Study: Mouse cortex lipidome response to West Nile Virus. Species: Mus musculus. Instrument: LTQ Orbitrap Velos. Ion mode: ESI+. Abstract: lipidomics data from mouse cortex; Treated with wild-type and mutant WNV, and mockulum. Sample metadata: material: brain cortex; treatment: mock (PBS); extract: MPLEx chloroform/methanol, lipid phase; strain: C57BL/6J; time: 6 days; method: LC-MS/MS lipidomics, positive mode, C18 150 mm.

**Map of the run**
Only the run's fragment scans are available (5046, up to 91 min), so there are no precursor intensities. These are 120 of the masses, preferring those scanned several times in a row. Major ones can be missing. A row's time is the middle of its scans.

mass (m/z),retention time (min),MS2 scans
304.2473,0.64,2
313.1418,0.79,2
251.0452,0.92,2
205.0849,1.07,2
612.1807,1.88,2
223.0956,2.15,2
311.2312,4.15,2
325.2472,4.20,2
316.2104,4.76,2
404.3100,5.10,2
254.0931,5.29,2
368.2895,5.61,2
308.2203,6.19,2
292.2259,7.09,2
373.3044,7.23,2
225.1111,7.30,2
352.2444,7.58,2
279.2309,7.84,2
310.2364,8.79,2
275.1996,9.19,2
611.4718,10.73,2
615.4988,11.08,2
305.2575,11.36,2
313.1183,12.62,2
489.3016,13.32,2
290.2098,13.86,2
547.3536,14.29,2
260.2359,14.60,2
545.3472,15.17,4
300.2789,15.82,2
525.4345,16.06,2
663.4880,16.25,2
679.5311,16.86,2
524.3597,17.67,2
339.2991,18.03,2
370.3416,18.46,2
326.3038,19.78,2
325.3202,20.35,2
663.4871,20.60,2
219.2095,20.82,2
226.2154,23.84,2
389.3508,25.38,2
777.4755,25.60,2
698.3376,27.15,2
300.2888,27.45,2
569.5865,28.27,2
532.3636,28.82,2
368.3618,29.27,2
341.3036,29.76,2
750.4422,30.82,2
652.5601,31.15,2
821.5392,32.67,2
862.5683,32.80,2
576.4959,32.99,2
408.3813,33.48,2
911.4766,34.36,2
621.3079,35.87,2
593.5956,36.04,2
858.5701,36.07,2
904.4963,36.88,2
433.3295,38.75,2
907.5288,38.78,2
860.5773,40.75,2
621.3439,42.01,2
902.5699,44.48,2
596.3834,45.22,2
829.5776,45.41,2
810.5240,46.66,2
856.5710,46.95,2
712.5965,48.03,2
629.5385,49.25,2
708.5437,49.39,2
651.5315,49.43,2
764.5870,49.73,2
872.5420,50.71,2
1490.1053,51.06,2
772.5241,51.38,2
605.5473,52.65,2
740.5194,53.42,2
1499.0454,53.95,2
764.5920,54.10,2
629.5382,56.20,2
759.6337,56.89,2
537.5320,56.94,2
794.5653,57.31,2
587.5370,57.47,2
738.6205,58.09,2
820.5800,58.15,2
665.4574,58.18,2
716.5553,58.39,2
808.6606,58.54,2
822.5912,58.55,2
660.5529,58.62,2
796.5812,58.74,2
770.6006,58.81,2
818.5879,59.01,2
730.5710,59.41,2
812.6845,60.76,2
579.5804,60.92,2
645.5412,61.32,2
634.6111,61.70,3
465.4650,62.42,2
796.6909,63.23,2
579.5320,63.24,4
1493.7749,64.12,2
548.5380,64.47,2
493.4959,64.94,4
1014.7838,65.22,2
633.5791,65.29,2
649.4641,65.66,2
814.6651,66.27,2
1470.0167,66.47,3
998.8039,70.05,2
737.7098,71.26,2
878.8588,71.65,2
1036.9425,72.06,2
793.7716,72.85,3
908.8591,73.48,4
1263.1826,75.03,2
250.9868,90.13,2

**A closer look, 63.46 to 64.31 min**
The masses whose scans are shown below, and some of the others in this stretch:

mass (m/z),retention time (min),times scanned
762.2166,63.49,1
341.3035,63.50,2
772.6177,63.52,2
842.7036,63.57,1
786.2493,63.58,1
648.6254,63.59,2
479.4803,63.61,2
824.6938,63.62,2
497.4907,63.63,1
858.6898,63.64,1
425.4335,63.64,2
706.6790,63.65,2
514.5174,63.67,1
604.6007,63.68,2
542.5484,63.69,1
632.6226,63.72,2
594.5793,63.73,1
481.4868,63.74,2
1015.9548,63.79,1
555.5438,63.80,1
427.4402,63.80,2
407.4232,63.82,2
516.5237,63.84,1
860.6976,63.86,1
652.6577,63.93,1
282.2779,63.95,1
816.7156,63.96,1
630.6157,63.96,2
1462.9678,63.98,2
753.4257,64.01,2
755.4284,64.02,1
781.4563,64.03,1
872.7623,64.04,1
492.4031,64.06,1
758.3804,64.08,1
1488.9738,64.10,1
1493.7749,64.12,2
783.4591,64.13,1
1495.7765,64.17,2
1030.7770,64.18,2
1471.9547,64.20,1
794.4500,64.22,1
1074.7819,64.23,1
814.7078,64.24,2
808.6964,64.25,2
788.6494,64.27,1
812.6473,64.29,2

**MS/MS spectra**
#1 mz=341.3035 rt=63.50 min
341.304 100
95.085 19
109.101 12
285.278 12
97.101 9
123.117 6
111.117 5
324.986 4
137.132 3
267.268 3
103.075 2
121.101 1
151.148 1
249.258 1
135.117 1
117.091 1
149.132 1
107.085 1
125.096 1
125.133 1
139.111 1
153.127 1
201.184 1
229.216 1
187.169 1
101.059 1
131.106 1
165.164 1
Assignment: Composition C21H41O3+; not identified further.
Peak assignments: 95.085 C7H11+ | 97.101 C7H13+ | 103.075 C5H11O2+ | 107.085 C8H11+ | 109.101 C8H13+ | 111.117 C8H15+ | 117.091 C6H13O2+ | 121.101 C9H13+ | 123.117 C9H15+ | 125.096 C8H13O+ | 125.133 C9H17+ | 135.117 C10H15+ | 137.132 C10H17+ | 139.111 C9H15O+ | 149.132 C11H17+ | 151.148 C11H19+ | 249.258 C18H33+ | 267.268 C18H35O+ | 285.278 C18H37O2+ | 341.304 C21H41O3+ (precursor)

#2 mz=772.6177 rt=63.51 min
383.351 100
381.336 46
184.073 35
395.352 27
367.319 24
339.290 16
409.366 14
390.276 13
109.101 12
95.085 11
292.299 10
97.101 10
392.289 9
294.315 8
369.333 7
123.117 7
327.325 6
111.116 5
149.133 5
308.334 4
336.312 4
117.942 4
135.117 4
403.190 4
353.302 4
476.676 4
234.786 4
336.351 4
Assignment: Composition C44H87NO7P+; not identified further.
Peak assignments: 95.085 C7H11+ | 97.101 C7H13+ | 109.101 C8H13+ | 111.116 C8H15+ | 123.117 C9H15+ | 149.133 C11H17+ | 184.073 C5H15NO4P+ | 292.299 C20H38N+ | 294.315 C20H40N+ | 327.325 C21H43O2+ | 339.290 C21H39O3+ | 367.319 C23H43O3+ | 381.336 C24H45O3+ | 383.351 C24H47O3+ | 390.276 C20H41NO4P+ | 395.352 C25H47O3+ | 409.366 C26H49O3+

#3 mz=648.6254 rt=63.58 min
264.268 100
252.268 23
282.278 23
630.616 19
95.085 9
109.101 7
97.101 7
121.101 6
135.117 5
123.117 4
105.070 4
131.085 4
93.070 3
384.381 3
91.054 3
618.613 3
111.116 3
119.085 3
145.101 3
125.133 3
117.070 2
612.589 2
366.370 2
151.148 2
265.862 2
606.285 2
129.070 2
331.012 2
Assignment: Lipid: Cer 18:1;O2/24:1 (C42H81NO3, [M+H]+).
Peak assignments: 95.085 C7H11+ | 97.101 C7H13+ | 109.101 C8H13+ | 121.101 C9H13+ | 123.117 C9H15+ | 135.117 C10H15+ | 252.268 C17H34N+ | 264.268 C18H34N+ | 282.278 C18H36NO+ | 630.616 C42H80NO2+

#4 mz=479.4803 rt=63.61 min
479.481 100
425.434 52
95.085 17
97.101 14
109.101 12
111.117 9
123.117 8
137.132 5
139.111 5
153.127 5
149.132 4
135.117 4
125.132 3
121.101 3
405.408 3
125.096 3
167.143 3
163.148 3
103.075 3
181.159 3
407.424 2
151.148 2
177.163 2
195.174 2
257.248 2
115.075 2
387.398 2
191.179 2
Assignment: Best ion formula, uncertain: C32H63O2+.
Peak assignments: 95.085 C7H11+ | 97.101 C7H13+ | 103.075 C5H11O2+ | 109.101 C8H13+ | 111.117 C8H15+ | 121.101 C9H13+ | 123.117 C9H15+ | 125.096 C8H13O+ | 125.132 C9H17+ | 135.117 C10H15+ | 137.132 C10H17+ | 139.111 C9H15O+ | 149.132 C11H17+ | 151.148 C11H19+ | 153.127 C10H17O+ | 163.148 C12H19+ | 167.143 C11H19O+ | 177.163 C13H21+ | 181.159 C12H21O+ | 405.408 C28H53O+ | 407.424 C28H55O+ | 425.434 C28H57O2+ | 479.481 C32H63O2+ (precursor)

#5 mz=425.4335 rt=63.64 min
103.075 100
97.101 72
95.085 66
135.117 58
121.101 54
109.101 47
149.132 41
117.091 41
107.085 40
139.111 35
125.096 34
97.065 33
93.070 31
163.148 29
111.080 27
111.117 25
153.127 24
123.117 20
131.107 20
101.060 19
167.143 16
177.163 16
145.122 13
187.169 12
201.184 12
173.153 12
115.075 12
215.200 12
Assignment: Composition C28H57O2+; not identified further.
Peak assignments: 93.070 C7H9+ | 95.085 C7H11+ | 97.065 C6H9O+ | 97.101 C7H13+ | 101.060 C5H9O2+ | 103.075 C5H11O2+ | 107.085 C8H11+ | 109.101 C8H13+ | 111.080 C7H11O+ | 111.117 C8H15+ | 115.075 C6H11O2+ | 117.091 C6H13O2+ | 121.101 C9H13+ | 123.117 C9H15+ | 125.096 C8H13O+ | 131.107 C7H15O2+ | 135.117 C10H15+ | 139.111 C9H15O+ | 145.122 C8H17O2+ | 149.132 C11H17+ | 153.127 C10H17O+ | 163.148 C12H19+ | 167.143 C11H19O+ | 173.153 C10H21O2+ | 177.163 C13H21+ | 187.169 C11H23O2+ | 201.184 C12H25O2+ | 215.200 C13H27O2+

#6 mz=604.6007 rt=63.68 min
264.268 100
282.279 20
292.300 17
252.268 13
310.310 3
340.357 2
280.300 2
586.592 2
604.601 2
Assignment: The fragments point to ceramide: Cer 18:1;O2/22:0, C40H79NO3, [M+H-H2O]+.
Peak assignments: 252.268 C17H34N+ | 264.268 C18H34N+ | 282.279 C18H36NO+ | 292.300 C20H38N+ | 604.601 C40H78NO2+ (precursor)

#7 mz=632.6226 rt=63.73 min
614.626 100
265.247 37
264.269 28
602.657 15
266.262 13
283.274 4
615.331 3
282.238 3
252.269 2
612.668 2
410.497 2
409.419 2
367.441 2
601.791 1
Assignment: Best ion formula, uncertain: C42H80NO2+. The selected precursor is its M+2 isotope peak.

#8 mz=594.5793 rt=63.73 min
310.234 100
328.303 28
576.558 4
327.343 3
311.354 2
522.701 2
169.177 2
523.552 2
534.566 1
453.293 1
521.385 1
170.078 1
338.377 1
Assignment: Best ion formula, uncertain: C38H76NO3+. A better scan would help confirm this. Much of the strong signal is not assigned to this ion.

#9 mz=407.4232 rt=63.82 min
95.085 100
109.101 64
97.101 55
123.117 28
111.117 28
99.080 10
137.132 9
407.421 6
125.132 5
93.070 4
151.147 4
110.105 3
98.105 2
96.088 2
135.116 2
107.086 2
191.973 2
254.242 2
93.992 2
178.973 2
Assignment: Likely formula C28H54O ([M+H]+, ion C28H55O+).
Peak assignments: 93.070 C7H9+ | 95.085 C7H11+ | 97.101 C7H13+ | 99.080 C6H11O+ | 109.101 C8H13+ | 111.117 C8H15+ | 123.117 C9H15+ | 125.132 C9H17+ | 137.132 C10H17+ | 407.421 C28H55O+ (precursor)

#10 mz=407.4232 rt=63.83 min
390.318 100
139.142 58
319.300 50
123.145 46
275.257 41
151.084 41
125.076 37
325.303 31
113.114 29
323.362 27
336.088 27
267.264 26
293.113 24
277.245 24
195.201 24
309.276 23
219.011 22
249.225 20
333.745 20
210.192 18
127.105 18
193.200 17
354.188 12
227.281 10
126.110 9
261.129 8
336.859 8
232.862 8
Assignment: Composition C28H55O+; not identified further. A better scan would help confirm this. Much of the strong signal is not assigned to this ion.

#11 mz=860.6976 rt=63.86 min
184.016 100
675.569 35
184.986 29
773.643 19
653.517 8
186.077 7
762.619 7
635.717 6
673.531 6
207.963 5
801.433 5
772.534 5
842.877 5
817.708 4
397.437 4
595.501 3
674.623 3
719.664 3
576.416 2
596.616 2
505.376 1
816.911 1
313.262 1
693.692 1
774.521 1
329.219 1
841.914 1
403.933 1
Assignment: Tentatively the lipid PC 41:1 (C49H96NO8P, [M+H]+). The selected precursor is its M+2 isotope peak.

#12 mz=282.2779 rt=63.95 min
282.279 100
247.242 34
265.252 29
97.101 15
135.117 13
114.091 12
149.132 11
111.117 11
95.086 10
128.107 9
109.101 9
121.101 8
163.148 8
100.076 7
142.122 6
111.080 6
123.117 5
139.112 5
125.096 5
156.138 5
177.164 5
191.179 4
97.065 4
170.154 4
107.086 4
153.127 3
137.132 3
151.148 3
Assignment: Composition C18H36NO+; not identified further.
Peak assignments: 95.086 C7H11+ | 97.065 C6H9O+ | 97.101 C7H13+ | 100.076 C5H10NO+ | 107.086 C8H11+ | 109.101 C8H13+ | 111.080 C7H11O+ | 111.117 C8H15+ | 114.091 C6H12NO+ | 121.101 C9H13+ | 123.117 C9H15+ | 125.096 C8H13O+ | 128.107 C7H14NO+ | 135.117 C10H15+ | 137.132 C10H17+ | 139.112 C9H15O+ | 142.122 C8H16NO+ | 149.132 C11H17+ | 151.148 C11H19+ | 153.127 C10H17O+ | 156.138 C9H18NO+ | 170.154 C10H20NO+ | 247.242 C18H31+ | 265.252 C18H33O+ | 282.279 C18H36NO+ (precursor)

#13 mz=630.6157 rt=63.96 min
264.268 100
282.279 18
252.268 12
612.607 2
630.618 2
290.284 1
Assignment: ceramide; Cer 18:1;O2/24:1; C42H81NO3; [M+H-H2O]+. Double-bond positions are not determined.
Peak assignments: 252.268 C17H34N+ | 264.268 C18H34N+ | 282.279 C18H36NO+ | 630.618 C42H80NO2+ (precursor)

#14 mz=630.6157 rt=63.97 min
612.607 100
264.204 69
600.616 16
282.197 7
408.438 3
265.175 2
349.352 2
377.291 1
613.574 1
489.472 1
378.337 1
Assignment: Tentatively the lipid Cer 42:2;O2 (C42H81NO3, [M+H-H2O]+). A better scan would help confirm this.
Peak assignments: 612.607 C42H78NO+

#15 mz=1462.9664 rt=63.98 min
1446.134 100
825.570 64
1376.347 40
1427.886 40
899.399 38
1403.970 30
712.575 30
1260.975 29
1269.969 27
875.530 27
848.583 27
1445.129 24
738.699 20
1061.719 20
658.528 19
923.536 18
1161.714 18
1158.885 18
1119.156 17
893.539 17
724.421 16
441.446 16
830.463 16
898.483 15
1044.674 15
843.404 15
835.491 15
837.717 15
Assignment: Best ion formula, uncertain: C81H142NO17P2+. Much of the strong signal is not assigned to this ion.

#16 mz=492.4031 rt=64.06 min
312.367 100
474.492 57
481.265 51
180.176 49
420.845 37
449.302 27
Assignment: Best ion formula, uncertain: C30H54NO4+. A better scan would help confirm this.

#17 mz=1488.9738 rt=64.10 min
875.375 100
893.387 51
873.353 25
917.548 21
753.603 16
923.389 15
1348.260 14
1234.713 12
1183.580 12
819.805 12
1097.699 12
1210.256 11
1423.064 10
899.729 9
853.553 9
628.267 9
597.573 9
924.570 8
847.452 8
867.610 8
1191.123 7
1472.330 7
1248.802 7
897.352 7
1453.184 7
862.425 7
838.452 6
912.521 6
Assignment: Best ion formula, uncertain: C81H145NNaO17P2+. This ion alone may not settle the call. Much of the strong signal is not assigned to this ion.

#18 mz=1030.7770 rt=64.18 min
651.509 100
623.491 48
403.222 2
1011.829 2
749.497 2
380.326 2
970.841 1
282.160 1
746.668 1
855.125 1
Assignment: Best ion formula, uncertain: C61H109NO9P+. A better scan would help confirm this.
Possible structures for C61H108NO9P [M+H]+ (probability): CCC=CCC=CCC=CCCCCCCCCCC(=O)OCC(COP(=O)(O)OCCNC(=O)CCCCCCCCCCCCCCC)OC(=O)CCCCCCCCCC=CCC=CCC=CCC (0.06) | CCC=CCC=CCC=CCC=CCC=CCC=CCCCCCCCCCCCCCCCCC(=O)OCC(COP(=O)(O)OCCNC(=O)CCCCCCCCCCCCCCC)OC(=O)CCC (0.03) | CCC=CCC=CCC=CCCCCCCCCCC(=O)OC(COC(=O)CCCCCCC=CCC=CCC=CCCCCC)COP(=O)(O)OCCNC(=O)CCCCCCCCCCCCCCC (0.03) | other (0.88)
Peak assignments: 623.491 C40H65NO4+• | 651.509 C39H72O5P+

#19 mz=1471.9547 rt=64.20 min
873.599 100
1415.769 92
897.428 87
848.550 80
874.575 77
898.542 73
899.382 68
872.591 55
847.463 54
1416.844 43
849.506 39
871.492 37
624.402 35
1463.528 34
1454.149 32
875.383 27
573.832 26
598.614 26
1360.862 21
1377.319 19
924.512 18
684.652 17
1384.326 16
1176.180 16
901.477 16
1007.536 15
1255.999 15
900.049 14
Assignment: Best ion formula, uncertain: C81H142NaO17P2+. A better scan would help confirm this. Much of the strong signal is not assigned to this ion.

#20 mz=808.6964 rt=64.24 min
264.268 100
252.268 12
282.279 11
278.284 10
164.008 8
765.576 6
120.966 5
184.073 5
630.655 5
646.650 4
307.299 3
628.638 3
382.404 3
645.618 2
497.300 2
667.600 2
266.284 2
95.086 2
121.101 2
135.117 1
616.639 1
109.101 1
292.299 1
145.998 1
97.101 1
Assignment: Likely formula C49H95NO8 ([M+H-H2O]+, ion C49H94NO7+).
Peak assignments: 252.268 C17H34N+ | 264.268 C18H34N+ | 278.284 C19H36N+ | 282.279 C18H36NO+ | 630.655 C43H84NO+

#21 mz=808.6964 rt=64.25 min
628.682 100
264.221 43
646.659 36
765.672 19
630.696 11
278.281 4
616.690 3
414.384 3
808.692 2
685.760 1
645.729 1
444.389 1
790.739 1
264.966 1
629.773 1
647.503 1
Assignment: Composition C49H94NO7+; not identified further. A better scan would help confirm this.

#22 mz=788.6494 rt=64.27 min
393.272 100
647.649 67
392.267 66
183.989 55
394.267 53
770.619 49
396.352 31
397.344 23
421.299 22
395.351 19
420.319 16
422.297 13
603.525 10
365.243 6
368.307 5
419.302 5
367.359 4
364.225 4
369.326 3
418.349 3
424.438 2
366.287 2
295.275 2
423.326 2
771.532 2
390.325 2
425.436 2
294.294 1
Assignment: Best ion formula, uncertain: C45H91NO7P+.

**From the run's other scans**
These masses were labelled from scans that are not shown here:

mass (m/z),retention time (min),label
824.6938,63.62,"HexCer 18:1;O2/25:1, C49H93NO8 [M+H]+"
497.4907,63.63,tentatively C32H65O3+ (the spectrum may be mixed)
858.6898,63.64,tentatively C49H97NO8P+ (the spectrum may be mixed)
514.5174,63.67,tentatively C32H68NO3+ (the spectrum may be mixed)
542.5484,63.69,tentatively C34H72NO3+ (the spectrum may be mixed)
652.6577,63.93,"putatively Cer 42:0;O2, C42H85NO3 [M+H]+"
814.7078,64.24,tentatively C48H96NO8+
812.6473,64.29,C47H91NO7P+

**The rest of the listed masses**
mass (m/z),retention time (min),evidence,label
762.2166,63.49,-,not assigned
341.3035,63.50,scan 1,C21H41O3+
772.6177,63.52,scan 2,C44H87NO7P+
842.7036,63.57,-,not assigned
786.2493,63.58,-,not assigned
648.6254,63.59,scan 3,"Cer 18:1;O2/24:1, C42H81NO3 [M+H]+"
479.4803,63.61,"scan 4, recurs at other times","tentatively C32H63O2+ (perhaps background, or a peak's tail)"
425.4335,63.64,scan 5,C28H57O2+
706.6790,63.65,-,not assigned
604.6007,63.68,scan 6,"Cer 18:1;O2/22:0, C40H79NO3 [M+H-H2O]+"
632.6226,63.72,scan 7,perhaps an isotope peak of C42H80NO2+
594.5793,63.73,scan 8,tentatively C38H76NO3+ (the spectrum may be mixed)
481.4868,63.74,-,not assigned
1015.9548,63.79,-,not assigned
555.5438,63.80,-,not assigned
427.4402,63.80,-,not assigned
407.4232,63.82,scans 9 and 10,probably C28H54O [M+H]+
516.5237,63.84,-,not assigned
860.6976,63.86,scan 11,perhaps an isotope peak of C49H97NO8P+
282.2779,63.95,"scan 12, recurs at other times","C18H36NO+ (perhaps background, or a peak's tail)"
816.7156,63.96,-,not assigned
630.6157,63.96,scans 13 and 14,"Cer 18:1;O2/24:1, C42H81NO3 [M+H-H2O]+"
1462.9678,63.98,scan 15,tentatively C81H142NO17P2+ (the spectrum may be mixed)
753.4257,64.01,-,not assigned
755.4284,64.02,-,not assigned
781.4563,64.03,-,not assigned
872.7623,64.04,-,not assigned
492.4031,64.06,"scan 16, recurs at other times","tentatively C30H54NO4+ (perhaps background, or a peak's tail)"
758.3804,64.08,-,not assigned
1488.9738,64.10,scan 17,tentatively C81H145NNaO17P2+ (the spectrum may be mixed)
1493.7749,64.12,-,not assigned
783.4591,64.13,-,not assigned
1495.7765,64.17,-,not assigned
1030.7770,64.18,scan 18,tentatively C61H109NO9P+
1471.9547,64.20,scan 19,tentatively C81H142NaO17P2+ (the spectrum may be mixed)
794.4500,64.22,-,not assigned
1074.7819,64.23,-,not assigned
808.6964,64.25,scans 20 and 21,probably C49H95NO8 [M+H-H2O]+
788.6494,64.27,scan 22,tentatively C45H91NO7P+